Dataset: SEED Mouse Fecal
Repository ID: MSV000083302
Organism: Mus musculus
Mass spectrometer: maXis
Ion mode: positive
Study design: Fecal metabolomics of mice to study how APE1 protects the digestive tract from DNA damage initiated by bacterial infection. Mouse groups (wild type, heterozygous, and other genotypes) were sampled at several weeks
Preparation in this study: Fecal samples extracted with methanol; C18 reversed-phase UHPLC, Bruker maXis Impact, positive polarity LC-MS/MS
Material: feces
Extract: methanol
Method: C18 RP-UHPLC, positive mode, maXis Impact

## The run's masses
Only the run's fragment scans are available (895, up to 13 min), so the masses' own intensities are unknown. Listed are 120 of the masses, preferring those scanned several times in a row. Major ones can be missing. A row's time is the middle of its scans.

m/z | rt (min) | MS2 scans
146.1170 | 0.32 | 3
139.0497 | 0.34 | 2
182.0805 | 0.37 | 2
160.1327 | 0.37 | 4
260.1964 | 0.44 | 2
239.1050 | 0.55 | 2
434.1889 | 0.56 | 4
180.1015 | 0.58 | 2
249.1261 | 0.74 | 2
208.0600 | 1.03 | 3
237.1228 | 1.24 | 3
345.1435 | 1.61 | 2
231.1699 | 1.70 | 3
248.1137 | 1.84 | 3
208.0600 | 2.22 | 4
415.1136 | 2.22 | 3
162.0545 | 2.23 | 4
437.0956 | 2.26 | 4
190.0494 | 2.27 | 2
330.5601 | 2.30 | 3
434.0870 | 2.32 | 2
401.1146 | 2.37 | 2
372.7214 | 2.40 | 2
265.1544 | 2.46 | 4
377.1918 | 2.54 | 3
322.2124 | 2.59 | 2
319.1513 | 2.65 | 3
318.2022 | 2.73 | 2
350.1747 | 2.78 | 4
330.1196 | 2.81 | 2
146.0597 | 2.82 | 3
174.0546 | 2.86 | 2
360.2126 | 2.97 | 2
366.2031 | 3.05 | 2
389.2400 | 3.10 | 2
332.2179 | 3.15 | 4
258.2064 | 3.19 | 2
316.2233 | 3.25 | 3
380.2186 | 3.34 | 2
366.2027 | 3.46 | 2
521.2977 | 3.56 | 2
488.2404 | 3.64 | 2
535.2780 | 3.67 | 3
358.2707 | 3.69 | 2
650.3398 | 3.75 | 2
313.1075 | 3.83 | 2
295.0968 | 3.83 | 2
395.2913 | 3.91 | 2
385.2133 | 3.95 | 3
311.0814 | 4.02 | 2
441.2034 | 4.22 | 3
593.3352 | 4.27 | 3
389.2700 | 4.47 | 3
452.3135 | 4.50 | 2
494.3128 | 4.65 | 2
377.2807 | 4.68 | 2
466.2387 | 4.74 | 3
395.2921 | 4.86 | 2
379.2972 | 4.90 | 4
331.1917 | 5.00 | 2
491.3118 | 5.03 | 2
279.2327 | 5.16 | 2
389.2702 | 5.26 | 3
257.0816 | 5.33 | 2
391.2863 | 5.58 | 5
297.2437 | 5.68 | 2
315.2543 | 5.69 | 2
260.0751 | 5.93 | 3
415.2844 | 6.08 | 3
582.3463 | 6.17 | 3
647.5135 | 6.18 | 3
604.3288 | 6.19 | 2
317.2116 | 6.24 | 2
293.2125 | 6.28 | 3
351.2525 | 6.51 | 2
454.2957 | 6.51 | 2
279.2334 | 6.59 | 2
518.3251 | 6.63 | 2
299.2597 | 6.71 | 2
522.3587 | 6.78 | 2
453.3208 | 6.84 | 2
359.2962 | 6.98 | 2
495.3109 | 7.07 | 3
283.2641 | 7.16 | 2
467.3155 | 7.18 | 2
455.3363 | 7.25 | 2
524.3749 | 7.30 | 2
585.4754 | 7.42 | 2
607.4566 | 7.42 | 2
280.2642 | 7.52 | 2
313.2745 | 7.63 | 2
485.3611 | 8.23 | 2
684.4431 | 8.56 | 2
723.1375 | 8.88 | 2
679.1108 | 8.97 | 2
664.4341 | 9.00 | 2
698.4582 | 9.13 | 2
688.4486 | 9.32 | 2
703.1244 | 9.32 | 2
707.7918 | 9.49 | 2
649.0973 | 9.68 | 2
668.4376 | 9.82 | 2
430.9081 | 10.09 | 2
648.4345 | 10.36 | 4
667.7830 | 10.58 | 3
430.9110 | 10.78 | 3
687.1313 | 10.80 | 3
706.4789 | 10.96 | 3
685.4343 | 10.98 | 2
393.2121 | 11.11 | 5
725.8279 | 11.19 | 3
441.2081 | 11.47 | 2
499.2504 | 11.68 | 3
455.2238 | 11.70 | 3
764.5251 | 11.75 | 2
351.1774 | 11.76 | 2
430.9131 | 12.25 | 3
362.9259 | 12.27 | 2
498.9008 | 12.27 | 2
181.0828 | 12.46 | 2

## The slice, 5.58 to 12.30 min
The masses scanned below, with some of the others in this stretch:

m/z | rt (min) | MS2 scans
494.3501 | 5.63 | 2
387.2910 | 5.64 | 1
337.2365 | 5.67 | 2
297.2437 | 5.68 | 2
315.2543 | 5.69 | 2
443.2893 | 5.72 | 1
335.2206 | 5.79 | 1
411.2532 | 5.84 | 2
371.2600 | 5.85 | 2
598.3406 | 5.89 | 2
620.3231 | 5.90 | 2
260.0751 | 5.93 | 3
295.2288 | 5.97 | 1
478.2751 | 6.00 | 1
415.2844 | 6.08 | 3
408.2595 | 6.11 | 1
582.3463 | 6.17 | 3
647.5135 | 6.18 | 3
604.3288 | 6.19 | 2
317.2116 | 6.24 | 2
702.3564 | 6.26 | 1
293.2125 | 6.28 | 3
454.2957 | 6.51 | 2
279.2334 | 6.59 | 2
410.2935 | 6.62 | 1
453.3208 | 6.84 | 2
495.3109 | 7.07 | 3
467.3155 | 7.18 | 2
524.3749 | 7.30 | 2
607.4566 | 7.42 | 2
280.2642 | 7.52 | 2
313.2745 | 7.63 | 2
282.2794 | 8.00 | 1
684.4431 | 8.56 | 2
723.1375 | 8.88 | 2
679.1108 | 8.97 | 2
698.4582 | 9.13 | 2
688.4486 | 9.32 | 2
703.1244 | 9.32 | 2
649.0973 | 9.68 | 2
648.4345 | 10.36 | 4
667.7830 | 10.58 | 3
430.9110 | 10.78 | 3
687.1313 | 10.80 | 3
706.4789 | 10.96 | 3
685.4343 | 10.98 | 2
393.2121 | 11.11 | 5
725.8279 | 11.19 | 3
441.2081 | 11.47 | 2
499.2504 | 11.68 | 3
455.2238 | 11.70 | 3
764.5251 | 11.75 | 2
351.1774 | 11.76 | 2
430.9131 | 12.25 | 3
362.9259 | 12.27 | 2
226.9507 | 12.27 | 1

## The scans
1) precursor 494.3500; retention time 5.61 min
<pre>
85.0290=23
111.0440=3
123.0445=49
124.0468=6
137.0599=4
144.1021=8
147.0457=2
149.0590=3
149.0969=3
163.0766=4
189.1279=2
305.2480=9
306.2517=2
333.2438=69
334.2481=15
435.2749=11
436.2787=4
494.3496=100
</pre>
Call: Best ion formula, uncertain: C28H48NO6+. A better scan would help confirm this. Estimated probability 0.76.
Assigned peaks:
- m/z 85.0290 C4H5O2+
- m/z 111.0440 C6H7O2+
- m/z 123.0445 C7H7O2+
- m/z 137.0599 C8H9O2+
- m/z 144.1021 C7H14NO2+
- m/z 149.0590 C9H9O2+
- m/z 149.0969 C10H13O+
- m/z 163.0766 C10H11O2+
- m/z 305.2480 C20H33O2+ (loss of C8H15NO4)
- m/z 333.2438 C21H33O3+ (loss of C7H15NO3)
- m/z 435.2749 C25H39O6+ (loss of C3H9N)
- m/z 494.3496 precursor

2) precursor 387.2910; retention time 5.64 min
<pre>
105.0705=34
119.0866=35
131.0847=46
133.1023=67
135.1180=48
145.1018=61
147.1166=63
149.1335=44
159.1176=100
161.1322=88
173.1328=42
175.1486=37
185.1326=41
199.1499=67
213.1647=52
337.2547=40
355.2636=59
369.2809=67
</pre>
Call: [M+H-2H2O]+ of C25H42O5; probably COC(=O)CCC(C)C1CCC2C3C(O)C(O)C4CC(O)CCC4(C)C3CCC12C or a near isomer. Estimated probability 0.82. Likely class: Steroids and steroid derivatives.
Assigned peaks:
- m/z 105.0705 C8H9+
- m/z 119.0866 C9H11+
- m/z 131.0847 C10H11+
- m/z 133.1023 C10H13+
- m/z 135.1180 C10H15+
- m/z 145.1018 C11H13+
- m/z 147.1166 C11H15+
- m/z 149.1335 C11H17+
- m/z 159.1176 C12H15+
- m/z 161.1322 C12H17+
- m/z 173.1328 C13H17+
- m/z 175.1486 C13H19+
- m/z 185.1326 C14H17+
- m/z 199.1499 C15H19+ (loss of C10H20O3)
- m/z 213.1647 C16H21+ (loss of C9H18O3)
- m/z 337.2547 C24H33O+
- m/z 355.2636 C24H35O2+ (loss of CH4O)
- m/z 369.2809 C25H37O2+ (loss of H2O)
Chance of each structure:
- COC(=O)CCC(C)C1CCC2C3C(O)C(O)C4CC(O)CCC4(C)C3CCC12C as [M+H-2H2O]+, p=0.23
- COC(=O)CCC(C)C1CCC2C3C(O)CC4(O)CC(O)CCC4(C)C3CCC12C as [M+H-2H2O]+, p=0.08
- COC(=O)CCC(C)C1CCC2C3CC(=O)C4CC(O)CCC4(C)C3CCC12C as [M+H-H2O]+, p=0.04
- none of these, p=0.65

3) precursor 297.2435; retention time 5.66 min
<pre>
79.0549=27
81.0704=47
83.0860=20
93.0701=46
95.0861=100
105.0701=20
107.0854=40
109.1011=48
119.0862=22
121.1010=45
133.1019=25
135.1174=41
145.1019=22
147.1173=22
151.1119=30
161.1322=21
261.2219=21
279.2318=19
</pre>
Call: Tentatively the lipid FA 18:2;O (C18H32O3, [M+H]+). Estimated probability 0.55.
Assigned peaks:
- m/z 79.0549 C6H7+
- m/z 81.0704 C6H9+
- m/z 83.0860 C6H11+
- m/z 93.0701 C7H9+
- m/z 95.0861 C7H11+
- m/z 105.0701 C8H9+
- m/z 107.0854 C8H11+ (loss of C10H22O3)
- m/z 109.1011 C8H13+ (loss of C10H20O3)
- m/z 119.0862 C9H11+
- m/z 121.1010 C9H13+ (loss of C9H20O3)
- m/z 133.1019 C10H13+
- m/z 135.1174 C10H15+ (loss of C8H18O3)
- m/z 145.1019 C11H13+
- m/z 147.1173 C11H15+
- m/z 151.1119 C10H15O+ (loss of C8H18O2)
- m/z 161.1322 C12H17+
- m/z 261.2219 C18H29O+ (loss of 2 H2O)
- m/z 279.2318 C18H31O2+ (loss of H2O)

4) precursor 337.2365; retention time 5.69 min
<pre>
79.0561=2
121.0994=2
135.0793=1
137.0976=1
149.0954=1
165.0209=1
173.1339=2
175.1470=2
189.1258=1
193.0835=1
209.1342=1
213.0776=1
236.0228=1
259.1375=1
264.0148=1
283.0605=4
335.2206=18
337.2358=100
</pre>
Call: Best ion formula, uncertain: C20H33O4+. A better scan would help confirm this.

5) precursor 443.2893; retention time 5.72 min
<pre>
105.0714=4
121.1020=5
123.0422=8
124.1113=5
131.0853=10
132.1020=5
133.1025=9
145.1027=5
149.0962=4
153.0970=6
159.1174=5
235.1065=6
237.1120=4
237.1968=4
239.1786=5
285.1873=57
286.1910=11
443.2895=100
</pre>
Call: Low-mass fragments fit 121.1020 C9H13+.

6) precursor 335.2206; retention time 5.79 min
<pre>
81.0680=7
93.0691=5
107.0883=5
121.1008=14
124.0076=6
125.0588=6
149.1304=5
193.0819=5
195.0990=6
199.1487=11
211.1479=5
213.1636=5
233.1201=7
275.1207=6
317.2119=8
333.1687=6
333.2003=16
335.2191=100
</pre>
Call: Best ion formula, uncertain: C18H32NaO4+. A better scan would help confirm this. Estimated probability 0.79.
Assigned peaks:
- m/z 193.0819 C9H14NaO3+ (loss of C9H18O)
- m/z 195.0990 C9H16NaO3+ (loss of C9H16O)
- m/z 199.1487 C15H19+
- m/z 211.1479 C16H19+
- m/z 317.2119 C18H30NaO3+ (loss of H2O)
- m/z 335.2191 precursor

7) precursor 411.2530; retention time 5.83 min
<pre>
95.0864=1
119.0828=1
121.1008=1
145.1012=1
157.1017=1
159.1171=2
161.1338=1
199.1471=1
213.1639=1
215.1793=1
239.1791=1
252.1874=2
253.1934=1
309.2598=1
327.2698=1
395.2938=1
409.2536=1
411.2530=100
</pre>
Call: Ion C24H36NaO4+, likely [M+Na]+ of C24H36O4; structure open. Estimated probability 0.76.
Assigned peaks:
- m/z 95.0864 C7H11+
- m/z 145.1012 C11H13+
- m/z 157.1017 C12H13+
- m/z 159.1171 C12H15+
- m/z 161.1338 C12H17+
- m/z 309.2598 C23H33+ (loss of CH3NaO4)
- m/z 411.2530 precursor
Chance of each structure for C24H36O4 [M+Na]+:
- 9(11),(5beta)-Cholenic acid-3alpha-ol-12-one, CC(CCC(=O)O)C1CCC2C3CCC4CC(O)CCC4(C)C3=CC(=O)C12C, p=0.18
- CC(C=CC(=O)O)C1CCC2C3C(=O)CC4CC(O)CCC4(C)C3CCC12C, p=0.13
- none of these, p=0.69

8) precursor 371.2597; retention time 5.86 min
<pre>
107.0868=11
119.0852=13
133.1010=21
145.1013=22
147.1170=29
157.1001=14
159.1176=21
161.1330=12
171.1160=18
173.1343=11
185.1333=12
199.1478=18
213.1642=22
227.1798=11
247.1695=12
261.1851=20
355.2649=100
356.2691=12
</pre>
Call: Ion formula C24H35O3+; adduct and structure open. Estimated probability 1.00.
Assigned peaks:
- m/z 107.0868 C8H11+
- m/z 119.0852 C9H11+
- m/z 133.1010 C10H13+
- m/z 145.1013 C11H13+
- m/z 147.1170 C11H15+
- m/z 157.1001 C12H13+
- m/z 159.1176 C12H15+
- m/z 161.1330 C12H17+
- m/z 171.1160 C13H15+
- m/z 173.1343 C13H17+ (loss of C11H18O3)
- m/z 185.1333 C14H17+ (loss of C10H18O3)
- m/z 199.1478 C15H19+ (loss of C9H16O3)
- m/z 213.1642 C16H21+ (loss of C8H14O3)
- m/z 227.1798 C17H23+ (loss of C7H12O3)
- m/z 247.1695 C16H23O2+ (loss of C8H12O)
- m/z 261.1851 C17H25O2+ (loss of C7H10O)

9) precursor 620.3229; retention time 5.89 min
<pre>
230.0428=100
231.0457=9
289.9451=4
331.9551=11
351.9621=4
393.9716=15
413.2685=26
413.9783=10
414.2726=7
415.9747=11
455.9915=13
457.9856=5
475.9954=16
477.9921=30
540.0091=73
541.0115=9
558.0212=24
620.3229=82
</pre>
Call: Best ion formula, uncertain: C34H47NNaO8+. This ion alone may not settle the call.

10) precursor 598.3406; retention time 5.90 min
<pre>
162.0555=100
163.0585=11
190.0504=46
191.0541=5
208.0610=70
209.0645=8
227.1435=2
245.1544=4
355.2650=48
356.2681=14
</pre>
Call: Tentative formulas, best first: C34H48NO8+, score 0.12. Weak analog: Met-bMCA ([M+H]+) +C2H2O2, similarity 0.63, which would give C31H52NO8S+.

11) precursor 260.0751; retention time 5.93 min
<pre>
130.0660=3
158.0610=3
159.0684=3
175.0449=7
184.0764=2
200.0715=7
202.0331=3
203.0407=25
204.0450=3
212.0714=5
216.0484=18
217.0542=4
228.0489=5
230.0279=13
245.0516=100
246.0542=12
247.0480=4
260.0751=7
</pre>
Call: Ion C14H14NO2S+, likely [M+H]+ of C14H13NO2S; structure open. Estimated probability 0.88.
Assigned peaks:
- m/z 200.0715 C12H10NO2+ (loss of C2H4S)
- m/z 212.0714 C13H10NO2+ (loss of CH4S)
- m/z 216.0484 C12H10NOS+ (loss of C2H4O)
- m/z 228.0489 C13H10NOS+ (loss of CH4O)
- m/z 230.0279 C12H8NO2S+ (loss of C2H6)
- m/z 260.0751 precursor

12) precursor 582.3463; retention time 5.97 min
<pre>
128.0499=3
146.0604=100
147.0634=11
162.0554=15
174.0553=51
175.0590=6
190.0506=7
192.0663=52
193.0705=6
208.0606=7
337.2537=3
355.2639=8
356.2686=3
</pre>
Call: Tentative formulas, best first: C34H48NO7+, score 0.24.

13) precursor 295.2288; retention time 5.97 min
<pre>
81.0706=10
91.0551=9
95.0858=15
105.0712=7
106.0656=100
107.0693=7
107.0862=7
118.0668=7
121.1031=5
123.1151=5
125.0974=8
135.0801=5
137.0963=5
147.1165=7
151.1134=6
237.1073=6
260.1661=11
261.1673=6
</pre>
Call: Ion formula C18H31O3+; adduct and structure open. A better scan would help confirm this. Some main peaks are unassigned, so the spectrum may be mixed.

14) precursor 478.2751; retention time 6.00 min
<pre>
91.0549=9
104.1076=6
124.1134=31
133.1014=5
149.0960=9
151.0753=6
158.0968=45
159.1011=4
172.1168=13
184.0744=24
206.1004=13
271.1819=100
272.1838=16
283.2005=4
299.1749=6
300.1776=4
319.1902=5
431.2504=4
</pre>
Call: Low-mass fragments fit 124.1134 C8H14N+, 104.1076 C5H14NO+.

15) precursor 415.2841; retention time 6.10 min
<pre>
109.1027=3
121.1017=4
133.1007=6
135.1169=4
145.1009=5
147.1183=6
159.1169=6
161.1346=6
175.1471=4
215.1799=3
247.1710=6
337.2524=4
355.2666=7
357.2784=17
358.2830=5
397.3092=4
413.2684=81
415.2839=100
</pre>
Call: Ion formula C24H40NaO4+; adduct and structure open.

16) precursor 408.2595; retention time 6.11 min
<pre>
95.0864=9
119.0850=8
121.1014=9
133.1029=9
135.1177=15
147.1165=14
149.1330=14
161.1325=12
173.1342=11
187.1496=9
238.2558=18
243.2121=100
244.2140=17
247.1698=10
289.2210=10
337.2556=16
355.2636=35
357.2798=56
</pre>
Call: Low-mass fragments fit 135.1177 C10H15+, 95.0864 C7H11+.

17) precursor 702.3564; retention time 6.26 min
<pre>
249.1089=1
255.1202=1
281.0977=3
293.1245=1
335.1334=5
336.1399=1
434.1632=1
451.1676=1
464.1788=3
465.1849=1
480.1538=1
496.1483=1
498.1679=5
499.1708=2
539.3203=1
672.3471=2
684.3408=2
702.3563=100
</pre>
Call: Precursor loses H2O to 684.3408, CH2O to 672.3471.

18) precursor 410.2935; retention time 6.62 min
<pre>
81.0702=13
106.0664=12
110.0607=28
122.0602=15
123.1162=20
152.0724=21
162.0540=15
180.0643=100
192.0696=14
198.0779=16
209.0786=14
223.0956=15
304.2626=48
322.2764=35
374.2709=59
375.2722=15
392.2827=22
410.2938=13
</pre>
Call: Ion formula C23H40NO5+; adduct and structure open. Estimated probability 0.97.
Assigned peaks:
- m/z 81.0702 C6H9+
- m/z 106.0664 C7H8N+
- m/z 110.0607 C6H8NO+
- m/z 122.0602 C7H8NO+
- m/z 123.1162 C9H15+
- m/z 152.0724 C8H10NO2+
- m/z 162.0540 C9H8NO2+
- m/z 180.0643 C9H10NO3+
- m/z 198.0779 C9H12NO4+
- m/z 223.0956 C12H15O4+ (loss of C11H25NO)
- m/z 304.2626 C20H34NO+ (loss of C3H6O4)
- m/z 322.2764 C20H36NO2+ (loss of C3H4O3)
- m/z 374.2709 C23H36NO3+ (loss of 2 H2O)
- m/z 392.2827 C23H38NO4+ (loss of H2O)
- m/z 410.2938 precursor

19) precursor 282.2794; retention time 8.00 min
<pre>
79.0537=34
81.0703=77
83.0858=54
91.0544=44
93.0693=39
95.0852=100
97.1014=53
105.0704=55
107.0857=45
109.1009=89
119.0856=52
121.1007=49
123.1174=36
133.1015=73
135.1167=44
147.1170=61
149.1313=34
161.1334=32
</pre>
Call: Ion formula C18H36NO+; adduct and structure open. Estimated probability 0.95.
Assigned peaks:
- m/z 79.0537 C6H7+
- m/z 81.0703 C6H9+
- m/z 83.0858 C6H11+ (loss of C12H25NO)
- m/z 91.0544 C7H7+
- m/z 93.0693 C7H9+
- m/z 95.0852 C7H11+ (loss of C11H25NO)
- m/z 97.1014 C7H13+ (loss of C11H23NO)
- m/z 105.0704 C8H9+
- m/z 107.0857 C8H11+
- m/z 109.1009 C8H13+ (loss of C10H23NO)
- m/z 119.0856 C9H11+
- m/z 121.1007 C9H13+
- m/z 123.1174 C9H15+ (loss of C9H21NO)
- m/z 133.1015 C10H13+
- m/z 135.1167 C10H15+
- m/z 147.1170 C11H15+
- m/z 149.1313 C11H17+

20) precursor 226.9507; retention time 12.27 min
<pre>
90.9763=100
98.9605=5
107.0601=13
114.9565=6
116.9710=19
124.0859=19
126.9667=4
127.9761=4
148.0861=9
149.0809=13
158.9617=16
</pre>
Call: Reads as salt cluster ion. A better scan would help confirm this. Estimated probability 0.95.

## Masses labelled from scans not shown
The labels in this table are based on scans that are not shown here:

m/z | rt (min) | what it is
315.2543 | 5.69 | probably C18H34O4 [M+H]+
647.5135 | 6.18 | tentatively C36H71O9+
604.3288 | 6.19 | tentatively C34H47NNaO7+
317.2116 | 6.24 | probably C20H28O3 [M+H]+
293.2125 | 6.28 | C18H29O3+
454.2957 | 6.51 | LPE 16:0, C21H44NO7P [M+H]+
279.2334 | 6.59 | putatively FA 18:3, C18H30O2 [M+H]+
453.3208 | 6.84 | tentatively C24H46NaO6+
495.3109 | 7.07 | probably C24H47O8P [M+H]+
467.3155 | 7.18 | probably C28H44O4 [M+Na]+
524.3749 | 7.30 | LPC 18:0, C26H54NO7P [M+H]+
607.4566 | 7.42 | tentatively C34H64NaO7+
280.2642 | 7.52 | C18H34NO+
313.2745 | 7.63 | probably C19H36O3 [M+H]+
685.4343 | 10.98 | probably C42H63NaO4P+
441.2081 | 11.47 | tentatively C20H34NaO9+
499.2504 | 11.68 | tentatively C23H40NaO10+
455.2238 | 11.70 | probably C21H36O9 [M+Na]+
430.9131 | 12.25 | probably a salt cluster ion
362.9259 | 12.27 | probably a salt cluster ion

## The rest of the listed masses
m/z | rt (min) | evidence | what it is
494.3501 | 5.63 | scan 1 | tentatively C28H48NO6+
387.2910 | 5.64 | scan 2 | likely COC(=O)CCC(C)C1CCC2C3C(O)C(O)C4CC(O)CCC4(C)C3CCC12C or an isomer, C25H42O5 [M+H-2H2O]+
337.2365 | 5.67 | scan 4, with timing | tentatively C20H33O4+, though it may just be [M+Na]+ of the molecule that gives 315.2543 (C18H34O4)
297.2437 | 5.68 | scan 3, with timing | tentatively FA 18:2;O, C18H32O3 [M+H]+, though it may just be [M+H-H2O]+ of the molecule that gives 315.2543 (C18H34O4)
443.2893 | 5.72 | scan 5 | unlabelled
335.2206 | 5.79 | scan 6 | tentatively C18H32NaO4+
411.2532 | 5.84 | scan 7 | probably C24H36O4 [M+Na]+
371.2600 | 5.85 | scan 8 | C24H35O3+
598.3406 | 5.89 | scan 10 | unlabelled
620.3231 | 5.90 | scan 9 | tentatively C34H47NNaO8+
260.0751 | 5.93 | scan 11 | probably C14H13NO2S [M+H]+
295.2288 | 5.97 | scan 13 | probably C18H31O3+ (the spectrum may be mixed)
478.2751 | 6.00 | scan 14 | unlabelled
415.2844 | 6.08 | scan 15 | probably C24H40NaO4+
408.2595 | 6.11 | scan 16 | unlabelled
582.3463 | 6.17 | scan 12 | unlabelled
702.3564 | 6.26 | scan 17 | unlabelled
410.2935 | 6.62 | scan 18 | C23H40NO5+
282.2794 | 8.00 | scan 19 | C18H36NO+
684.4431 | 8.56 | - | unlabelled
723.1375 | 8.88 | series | likely a PEG-type polymer or detergent, one of a series with steps of C2H4O
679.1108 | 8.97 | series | likely a PEG-type polymer or detergent, one of a series with steps of C2H4O
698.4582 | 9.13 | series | likely a PEG-type polymer or detergent, one of a series with steps of C2H4O
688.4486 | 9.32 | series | likely a PEG-type polymer or detergent, one of a series with steps of C2H4O
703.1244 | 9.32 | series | likely a PEG-type polymer or detergent, one of a series with steps of C2H4O
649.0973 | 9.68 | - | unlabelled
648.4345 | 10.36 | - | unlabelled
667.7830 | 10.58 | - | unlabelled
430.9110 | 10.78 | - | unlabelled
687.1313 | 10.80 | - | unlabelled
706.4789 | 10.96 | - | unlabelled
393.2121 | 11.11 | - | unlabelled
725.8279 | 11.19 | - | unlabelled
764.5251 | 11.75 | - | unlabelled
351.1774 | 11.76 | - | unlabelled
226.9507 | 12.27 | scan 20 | probably a salt cluster ion